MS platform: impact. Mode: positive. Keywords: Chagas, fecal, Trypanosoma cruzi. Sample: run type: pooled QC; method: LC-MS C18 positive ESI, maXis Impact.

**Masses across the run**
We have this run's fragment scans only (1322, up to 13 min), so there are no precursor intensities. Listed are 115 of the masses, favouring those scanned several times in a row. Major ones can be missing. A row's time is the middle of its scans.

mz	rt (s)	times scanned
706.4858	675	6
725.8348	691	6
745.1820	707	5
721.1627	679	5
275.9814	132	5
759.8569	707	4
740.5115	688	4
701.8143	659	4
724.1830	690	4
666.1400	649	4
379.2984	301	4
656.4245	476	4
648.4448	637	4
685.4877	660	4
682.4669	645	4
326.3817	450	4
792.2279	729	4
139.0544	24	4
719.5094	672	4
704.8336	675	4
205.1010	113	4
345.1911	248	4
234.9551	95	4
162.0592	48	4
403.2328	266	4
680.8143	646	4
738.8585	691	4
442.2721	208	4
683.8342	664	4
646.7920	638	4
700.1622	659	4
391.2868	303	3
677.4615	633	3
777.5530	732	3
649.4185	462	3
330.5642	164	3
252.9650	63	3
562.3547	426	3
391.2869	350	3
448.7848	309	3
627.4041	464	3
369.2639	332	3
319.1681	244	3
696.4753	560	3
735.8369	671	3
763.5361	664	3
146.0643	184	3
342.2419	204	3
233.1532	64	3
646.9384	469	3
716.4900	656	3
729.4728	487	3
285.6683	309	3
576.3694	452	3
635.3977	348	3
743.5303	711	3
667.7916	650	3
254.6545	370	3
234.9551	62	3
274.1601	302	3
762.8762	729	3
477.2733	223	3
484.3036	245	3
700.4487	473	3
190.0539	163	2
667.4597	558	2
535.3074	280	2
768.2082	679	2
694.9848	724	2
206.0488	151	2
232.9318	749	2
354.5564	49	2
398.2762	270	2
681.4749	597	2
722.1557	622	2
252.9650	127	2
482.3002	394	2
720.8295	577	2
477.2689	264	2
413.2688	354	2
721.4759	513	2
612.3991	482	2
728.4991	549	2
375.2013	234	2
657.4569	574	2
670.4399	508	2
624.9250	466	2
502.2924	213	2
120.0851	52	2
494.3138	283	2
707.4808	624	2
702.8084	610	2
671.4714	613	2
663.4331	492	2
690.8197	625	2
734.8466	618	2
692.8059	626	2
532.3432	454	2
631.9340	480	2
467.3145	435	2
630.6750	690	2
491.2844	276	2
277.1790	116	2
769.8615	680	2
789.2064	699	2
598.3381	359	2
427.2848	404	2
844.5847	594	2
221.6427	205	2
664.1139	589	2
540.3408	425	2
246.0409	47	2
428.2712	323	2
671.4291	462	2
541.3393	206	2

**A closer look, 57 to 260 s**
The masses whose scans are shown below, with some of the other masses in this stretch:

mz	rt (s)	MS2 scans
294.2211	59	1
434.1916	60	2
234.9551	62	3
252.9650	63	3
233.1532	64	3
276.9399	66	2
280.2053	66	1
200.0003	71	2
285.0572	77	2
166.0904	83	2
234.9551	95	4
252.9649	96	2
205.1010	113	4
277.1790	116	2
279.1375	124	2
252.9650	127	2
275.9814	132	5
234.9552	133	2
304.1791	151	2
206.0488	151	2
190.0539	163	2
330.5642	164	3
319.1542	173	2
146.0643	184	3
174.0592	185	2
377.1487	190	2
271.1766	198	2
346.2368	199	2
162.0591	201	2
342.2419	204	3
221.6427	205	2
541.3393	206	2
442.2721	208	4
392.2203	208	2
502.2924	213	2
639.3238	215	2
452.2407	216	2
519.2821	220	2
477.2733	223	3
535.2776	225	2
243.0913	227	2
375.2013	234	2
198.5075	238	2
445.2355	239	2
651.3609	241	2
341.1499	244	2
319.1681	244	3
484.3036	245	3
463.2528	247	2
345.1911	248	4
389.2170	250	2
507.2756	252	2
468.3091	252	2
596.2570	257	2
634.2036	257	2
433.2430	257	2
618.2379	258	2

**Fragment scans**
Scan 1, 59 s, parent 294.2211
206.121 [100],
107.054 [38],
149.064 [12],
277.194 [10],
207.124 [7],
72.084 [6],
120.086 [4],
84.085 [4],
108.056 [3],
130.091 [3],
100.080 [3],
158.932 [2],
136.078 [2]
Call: Ion formula probably C16H28N3O2+. A better scan would help confirm this. Much of the strong signal is not assigned to this ion.

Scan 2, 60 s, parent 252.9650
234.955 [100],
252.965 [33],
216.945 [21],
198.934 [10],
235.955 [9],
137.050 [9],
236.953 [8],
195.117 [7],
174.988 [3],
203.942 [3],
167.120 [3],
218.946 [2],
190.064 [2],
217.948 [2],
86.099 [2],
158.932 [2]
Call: Likely inorganic or metal-containing ion.

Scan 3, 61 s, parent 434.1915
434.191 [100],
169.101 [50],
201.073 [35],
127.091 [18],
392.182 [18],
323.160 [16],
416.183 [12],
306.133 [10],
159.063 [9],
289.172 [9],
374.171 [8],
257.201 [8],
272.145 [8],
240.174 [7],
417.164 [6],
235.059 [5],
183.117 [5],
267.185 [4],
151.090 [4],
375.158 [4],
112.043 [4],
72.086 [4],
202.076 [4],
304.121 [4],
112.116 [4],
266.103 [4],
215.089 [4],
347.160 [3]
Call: C17H32N5O4S2+; most likely C17H31N5O4S2 as [M+H]+. No structure assigned. A better scan would help confirm this.
Fragment ions: 151.090 C5H15N2OS+ | 169.101 C13H13+ | 183.117 C14H15+ | 215.089 C14H15S+ | 272.145 C12H22N3O2S+ (loss of C5H10N2O2S) | 289.172 C12H25N4O2S+ (loss of C5H7NO2S) | 306.133 C12H24N3O2S2+ (loss of C5H8N2O2) | 323.160 C12H27N4O2S2+ (loss of C5H5NO2) | 347.160 C14H27N4O2S2+ (loss of C3H5NO2) | 374.171 C15H28N5O2S2+ (loss of C2H4O2) | 375.158 C15H27N4O3S2+ (loss of C2H5NO) | 392.182 C15H30N5O3S2+ (loss of C2H2O) | 416.183 C17H30N5O3S2+ (loss of H2O) | 417.164 C17H29N4O4S2+ (loss of NH3) | 434.191 C17H32N5O4S2+ (precursor)

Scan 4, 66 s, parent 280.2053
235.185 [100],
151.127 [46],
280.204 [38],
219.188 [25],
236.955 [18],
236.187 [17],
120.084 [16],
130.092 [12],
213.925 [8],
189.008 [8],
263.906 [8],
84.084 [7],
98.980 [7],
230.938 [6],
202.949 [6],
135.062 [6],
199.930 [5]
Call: Ion formula probably C15H26N3O2+. A better scan would help confirm this. Much of the strong signal is not assigned to this ion.

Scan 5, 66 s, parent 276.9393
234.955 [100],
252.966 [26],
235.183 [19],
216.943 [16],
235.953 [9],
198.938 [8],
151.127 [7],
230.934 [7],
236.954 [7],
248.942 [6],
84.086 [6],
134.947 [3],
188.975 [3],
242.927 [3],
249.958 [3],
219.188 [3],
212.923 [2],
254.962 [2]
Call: Likely inorganic or metal-containing ion.

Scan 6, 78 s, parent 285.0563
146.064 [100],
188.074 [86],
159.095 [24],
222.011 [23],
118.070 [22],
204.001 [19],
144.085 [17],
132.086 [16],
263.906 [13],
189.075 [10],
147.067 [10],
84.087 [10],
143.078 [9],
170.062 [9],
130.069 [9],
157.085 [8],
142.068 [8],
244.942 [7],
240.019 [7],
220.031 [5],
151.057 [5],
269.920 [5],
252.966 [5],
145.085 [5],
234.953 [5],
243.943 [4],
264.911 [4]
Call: Composition C11H13N2O5S+; not identified further.

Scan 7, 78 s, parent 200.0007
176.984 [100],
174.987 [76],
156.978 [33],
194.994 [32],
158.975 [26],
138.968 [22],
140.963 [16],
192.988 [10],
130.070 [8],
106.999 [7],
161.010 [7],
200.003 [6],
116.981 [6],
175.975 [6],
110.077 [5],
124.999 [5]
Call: Likely inorganic or metal-containing ion.

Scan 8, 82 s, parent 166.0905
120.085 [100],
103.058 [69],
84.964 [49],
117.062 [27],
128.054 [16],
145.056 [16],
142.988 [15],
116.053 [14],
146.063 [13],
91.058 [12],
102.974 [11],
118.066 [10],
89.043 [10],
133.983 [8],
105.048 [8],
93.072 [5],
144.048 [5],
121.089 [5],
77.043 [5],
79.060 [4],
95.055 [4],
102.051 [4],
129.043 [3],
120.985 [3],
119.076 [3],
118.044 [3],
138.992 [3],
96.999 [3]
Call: Losses from the precursor: CH2O2 to 120.085, C2H5NO2 to 91.058.

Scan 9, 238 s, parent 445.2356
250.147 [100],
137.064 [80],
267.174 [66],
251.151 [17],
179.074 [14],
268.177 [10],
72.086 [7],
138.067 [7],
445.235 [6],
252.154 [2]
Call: [M+H]+ of C24H32N2O6; best candidate, uncertain: JBIR-94, COc1cc(CCC(=O)NCCCCNC(=O)CCc2ccc(O)c(OC)c2)ccc1O. Likely class: Phenols.
Ranked candidates for C24H32N2O6 [M+H]+: JBIR-94, COc1cc(CCC(=O)NCCCCNC(=O)CCc2ccc(O)c(OC)c2)ccc1O (69%) | none of these (31%)

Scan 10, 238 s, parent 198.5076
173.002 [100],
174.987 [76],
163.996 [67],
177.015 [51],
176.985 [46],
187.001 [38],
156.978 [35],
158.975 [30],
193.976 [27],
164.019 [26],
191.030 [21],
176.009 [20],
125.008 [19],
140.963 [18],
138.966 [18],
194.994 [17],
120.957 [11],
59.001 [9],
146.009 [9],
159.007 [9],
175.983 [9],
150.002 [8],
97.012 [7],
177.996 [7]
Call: Likely inorganic or metal-containing ion. A better scan would help confirm this.

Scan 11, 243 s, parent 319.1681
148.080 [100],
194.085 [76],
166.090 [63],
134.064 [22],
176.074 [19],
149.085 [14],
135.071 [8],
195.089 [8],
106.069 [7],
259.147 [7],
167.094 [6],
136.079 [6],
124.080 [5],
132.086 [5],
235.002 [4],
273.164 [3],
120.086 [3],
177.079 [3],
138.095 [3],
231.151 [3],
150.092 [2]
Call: Composition C17H23N2O4+; not identified further. A better scan would help confirm this. Much of the strong signal is not assigned to this ion.

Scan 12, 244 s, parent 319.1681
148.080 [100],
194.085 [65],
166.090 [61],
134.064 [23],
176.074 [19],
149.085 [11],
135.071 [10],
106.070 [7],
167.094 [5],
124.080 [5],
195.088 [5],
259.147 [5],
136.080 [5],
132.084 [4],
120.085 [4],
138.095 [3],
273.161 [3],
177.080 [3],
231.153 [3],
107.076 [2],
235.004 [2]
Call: Composition C17H23N2O4+; not identified further. A better scan would help confirm this. Much of the strong signal is not assigned to this ion.

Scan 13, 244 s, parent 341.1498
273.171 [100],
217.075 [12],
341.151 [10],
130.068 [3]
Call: Composition C17H22N2NaO4+; not identified further. This ion alone may not settle the call. Much of the strong signal is not assigned to this ion.

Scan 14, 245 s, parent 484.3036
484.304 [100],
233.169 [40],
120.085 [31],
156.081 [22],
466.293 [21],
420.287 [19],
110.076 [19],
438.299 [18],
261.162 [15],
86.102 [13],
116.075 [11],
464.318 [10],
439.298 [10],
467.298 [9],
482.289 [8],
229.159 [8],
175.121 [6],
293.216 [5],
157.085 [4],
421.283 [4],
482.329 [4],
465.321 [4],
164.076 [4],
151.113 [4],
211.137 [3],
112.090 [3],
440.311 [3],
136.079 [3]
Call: Losses from the precursor: H2O to 466.293, CH2O2 to 438.299, CH2O2 + H2O to 420.287.

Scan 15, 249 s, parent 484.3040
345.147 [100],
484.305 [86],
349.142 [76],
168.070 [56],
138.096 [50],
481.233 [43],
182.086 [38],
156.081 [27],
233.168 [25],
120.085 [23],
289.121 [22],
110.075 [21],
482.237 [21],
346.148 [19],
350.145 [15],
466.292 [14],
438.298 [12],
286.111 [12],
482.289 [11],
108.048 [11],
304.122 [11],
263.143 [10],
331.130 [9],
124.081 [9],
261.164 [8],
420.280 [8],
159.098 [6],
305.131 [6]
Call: Losses from the precursor: H2O to 466.292, CH2O2 to 438.298.

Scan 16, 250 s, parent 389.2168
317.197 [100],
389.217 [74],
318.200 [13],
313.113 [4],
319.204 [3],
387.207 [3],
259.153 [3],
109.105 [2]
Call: C17H34NaO8+; most likely C17H34O8 as [M+Na]+. No structure assigned. A better scan would help confirm this.
Ranked candidates for C17H34O8 [M+Na]+: CCCCOCCOCCOCCOCCOCCOCCC(=O)O (23%) | none of these (77%)

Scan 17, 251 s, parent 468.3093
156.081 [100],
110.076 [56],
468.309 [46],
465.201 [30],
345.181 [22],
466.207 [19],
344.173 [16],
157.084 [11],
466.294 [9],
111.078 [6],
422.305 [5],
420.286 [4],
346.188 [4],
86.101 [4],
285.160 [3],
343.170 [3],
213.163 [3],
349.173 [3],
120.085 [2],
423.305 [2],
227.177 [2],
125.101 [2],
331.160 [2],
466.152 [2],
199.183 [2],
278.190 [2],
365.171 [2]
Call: Ion formula probably C24H42N3O6+. A better scan would help confirm this.

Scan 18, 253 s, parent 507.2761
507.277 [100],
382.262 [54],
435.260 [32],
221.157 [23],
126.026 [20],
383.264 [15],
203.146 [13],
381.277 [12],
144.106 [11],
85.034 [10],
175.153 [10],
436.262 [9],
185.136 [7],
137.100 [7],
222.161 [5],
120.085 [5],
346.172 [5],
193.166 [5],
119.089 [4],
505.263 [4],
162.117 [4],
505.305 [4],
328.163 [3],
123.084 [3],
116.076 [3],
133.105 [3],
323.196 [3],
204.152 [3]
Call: Ion formula probably C23H43N2O8S+.
Fragment ions: 119.089 C6H15S+ | 120.085 C5H14NS+ | 133.105 C7H17S+ | 185.136 C11H21S+ | 221.157 C11H25O2S+ | 346.172 C16H28NO5S+ (loss of C7H15NO3) | 381.277 C21H37N2O4+ (loss of C2H6O4S) | 507.277 C23H43N2O8S+ (precursor)

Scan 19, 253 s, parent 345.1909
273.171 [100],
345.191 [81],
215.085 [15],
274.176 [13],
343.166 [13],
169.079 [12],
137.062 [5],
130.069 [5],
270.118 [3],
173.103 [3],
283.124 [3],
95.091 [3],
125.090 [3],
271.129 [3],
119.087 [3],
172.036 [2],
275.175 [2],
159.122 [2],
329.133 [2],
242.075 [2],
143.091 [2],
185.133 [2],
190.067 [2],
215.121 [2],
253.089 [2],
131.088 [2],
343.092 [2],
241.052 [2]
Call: C15H30NaO7+; most likely C15H30O7 as [M+Na]+. No structure assigned. A better scan would help confirm this.
Fragment ions: 137.062 C8H9O2+ | 345.191 C15H30NaO7+ (precursor)
Ranked candidates for C15H30O7 [M+Na]+: CCCCOCCOCCOCCOCCOCCC(=O)O (39%) | CC(O)COC(C)COC(C)COC(C)COCCC(=O)O (7%) | none of these (54%)

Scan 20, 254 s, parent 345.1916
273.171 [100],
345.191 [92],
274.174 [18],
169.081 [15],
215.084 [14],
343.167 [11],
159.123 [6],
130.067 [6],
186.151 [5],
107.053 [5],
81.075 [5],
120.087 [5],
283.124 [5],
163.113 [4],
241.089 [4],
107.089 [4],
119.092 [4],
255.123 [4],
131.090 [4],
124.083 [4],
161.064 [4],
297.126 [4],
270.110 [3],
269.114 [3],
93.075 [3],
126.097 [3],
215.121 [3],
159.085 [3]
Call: C15H30NaO7+; most likely C15H30O7 as [M+Na]+. No structure assigned. A better scan would help confirm this.
Fragment ions: 163.113 C11H15O+ | 345.191 C15H30NaO7+ (precursor)
Ranked candidates for C15H30O7 [M+Na]+: CCCCOCCOCCOCCOCCOCCC(=O)O (35%) | CC(O)COC(C)COC(C)COC(C)COCCC(=O)O (6%) | none of these (59%)

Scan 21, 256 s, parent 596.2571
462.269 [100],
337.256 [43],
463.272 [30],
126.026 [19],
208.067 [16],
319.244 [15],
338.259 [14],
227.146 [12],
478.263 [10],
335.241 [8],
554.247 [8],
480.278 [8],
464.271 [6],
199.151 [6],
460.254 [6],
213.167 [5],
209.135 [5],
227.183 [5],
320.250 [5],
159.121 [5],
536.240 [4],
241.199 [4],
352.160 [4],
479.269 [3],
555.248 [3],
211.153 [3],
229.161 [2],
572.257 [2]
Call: [M+H]+ of C26H45NO10S2; a weak lead is 3-Sulfocholyltaurine, CC(CCC(=O)NCCS(=O)(=O)O)C1CCC2C3C(O)CC4CC(OS(=O)(=O)O)CCC4(C)C3CC(O)C12C or something close to it.
Fragment ions: 159.121 C9H19S+ | 199.151 C12H23S+ | 227.183 C14H27S+ | 319.244 C24H31+ | 554.247 C24H44NO9S2+ (loss of C2H2O)
Ranked candidates for C26H45NO10S2 [M+H]+: 3-Sulfocholyltaurine, CC(CCC(=O)NCCS(=O)(=O)O)C1CCC2C3C(O)CC4CC(OS(=O)(=O)O)CCC4(C)C3CC(O)C12C (40%) | CC(CCC(=O)NCCS(=O)(=O)O)C1CCC2C3C(OS(=O)(=O)O)CC4CC(O)CCC4(C)C3CC(O)C12C (13%) | CC(CCC(=O)NCCS(=O)(=O)O)C1CCC2C3C(OS(=O)(=O)O)C(O)C4CC(O)CCC4(C)C3CCC12C (6%) | none of these (41%)

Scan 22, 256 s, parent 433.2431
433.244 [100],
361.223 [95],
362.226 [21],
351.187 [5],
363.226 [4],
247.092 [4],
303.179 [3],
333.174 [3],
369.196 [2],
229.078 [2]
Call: C19H38NaO9+; most likely C19H38O9 as [M+Na]+. No structure assigned.
Ranked candidates for C19H38O9 [M+Na]+: CCCCOCCOCCOCCOCCOCCOCCOCCC(=O)O (23%) | none of these (77%)

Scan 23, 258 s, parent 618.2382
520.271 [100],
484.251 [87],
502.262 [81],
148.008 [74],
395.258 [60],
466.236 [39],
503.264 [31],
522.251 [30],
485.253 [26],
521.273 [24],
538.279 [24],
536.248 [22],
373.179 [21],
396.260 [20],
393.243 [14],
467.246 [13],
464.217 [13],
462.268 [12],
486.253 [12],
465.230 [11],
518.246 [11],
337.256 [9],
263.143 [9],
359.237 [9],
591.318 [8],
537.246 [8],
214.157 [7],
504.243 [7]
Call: Elutes with scan 21, and the two masses fit one molecule, C26H45NO10S2, as [M+H]+ there and [M+Na]+ here. The ion is then C26H45NNaO10S2+.
Fragment ions: 148.008 C4H6NO3S+ | 214.157 C13H21NNa+ | 466.236 C21H40NO6S2+ (loss of C5H5NaO4) | 520.271 C26H43NNaO6S+ (loss of H2O4S) | 522.251 C25H41NNaO7S+ (loss of CH4O3S)
Ranked candidates for C26H45NO10S2 [M+Na]+: 3-Sulfocholyltaurine, CC(CCC(=O)NCCS(=O)(=O)O)C1CCC2C3C(O)CC4CC(OS(=O)(=O)O)CCC4(C)C3CC(O)C12C (20%) | none of these (80%)

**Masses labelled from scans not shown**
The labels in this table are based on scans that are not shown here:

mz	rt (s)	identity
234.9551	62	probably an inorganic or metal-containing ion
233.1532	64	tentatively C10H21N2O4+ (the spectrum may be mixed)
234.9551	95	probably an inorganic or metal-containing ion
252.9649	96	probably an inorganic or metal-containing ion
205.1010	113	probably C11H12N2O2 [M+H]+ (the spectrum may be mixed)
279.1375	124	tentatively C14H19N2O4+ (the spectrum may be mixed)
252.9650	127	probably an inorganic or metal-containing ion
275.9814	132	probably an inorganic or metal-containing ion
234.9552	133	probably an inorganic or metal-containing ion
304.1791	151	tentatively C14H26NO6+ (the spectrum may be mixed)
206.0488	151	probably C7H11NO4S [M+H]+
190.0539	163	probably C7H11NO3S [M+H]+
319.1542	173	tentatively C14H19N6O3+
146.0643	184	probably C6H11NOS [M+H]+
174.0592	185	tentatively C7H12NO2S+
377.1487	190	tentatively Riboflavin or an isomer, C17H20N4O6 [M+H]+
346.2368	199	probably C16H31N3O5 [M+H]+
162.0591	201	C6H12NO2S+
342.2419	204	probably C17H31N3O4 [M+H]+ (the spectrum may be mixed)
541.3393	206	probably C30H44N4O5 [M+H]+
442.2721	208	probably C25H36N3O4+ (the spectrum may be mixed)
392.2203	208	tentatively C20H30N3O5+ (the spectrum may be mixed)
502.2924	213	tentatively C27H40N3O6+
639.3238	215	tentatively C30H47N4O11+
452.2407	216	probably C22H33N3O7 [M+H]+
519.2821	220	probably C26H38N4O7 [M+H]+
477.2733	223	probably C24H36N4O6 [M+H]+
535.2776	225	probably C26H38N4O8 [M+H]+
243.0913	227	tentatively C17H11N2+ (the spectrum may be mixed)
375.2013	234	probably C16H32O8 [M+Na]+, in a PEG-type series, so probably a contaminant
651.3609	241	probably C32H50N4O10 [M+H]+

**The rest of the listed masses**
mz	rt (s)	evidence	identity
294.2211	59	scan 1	tentatively C16H28N3O2+ (the spectrum may be mixed)
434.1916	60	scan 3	probably C17H31N5O4S2 [M+H]+
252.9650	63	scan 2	probably an inorganic or metal-containing ion
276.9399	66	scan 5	probably an inorganic or metal-containing ion
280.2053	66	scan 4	tentatively C15H26N3O2+ (the spectrum may be mixed)
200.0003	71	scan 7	probably an inorganic or metal-containing ion
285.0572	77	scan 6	probably C11H13N2O5S+
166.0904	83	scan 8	unassigned
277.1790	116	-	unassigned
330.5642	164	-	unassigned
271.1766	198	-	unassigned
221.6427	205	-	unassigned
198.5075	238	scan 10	probably an inorganic or metal-containing ion
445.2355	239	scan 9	tentatively JBIR-94, C24H32N2O6 [M+H]+
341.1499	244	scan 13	probably C17H22N2NaO4+ (the spectrum may be mixed)
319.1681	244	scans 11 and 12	probably C17H23N2O4+ (the spectrum may be mixed)
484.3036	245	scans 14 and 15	unassigned
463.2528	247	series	probably an ethoxylated polymer, one of a series with steps of C2H4O
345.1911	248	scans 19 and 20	probably C15H30O7 [M+Na]+
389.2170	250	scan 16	probably C17H34O8 [M+Na]+
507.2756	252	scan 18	tentatively C23H43N2O8S+
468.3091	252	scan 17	tentatively C24H42N3O6+
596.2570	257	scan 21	tentatively 3-Sulfocholyltaurine or an isomer, C26H45NO10S2 [M+H]+
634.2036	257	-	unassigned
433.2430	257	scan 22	probably C19H38O9 [M+Na]+
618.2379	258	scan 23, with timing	probably [M+Na]+ of the molecule that gives 596.2570 (tentatively 3-Sulfocholyltaurine or an isomer)

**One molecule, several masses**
- At 257 s, 2 masses probably come from one molecule, tentatively 3-Sulfocholyltaurine or an isomer (C26H45NO10S2): 596.2570 [M+H]+ and 618.2379 [M+Na]+.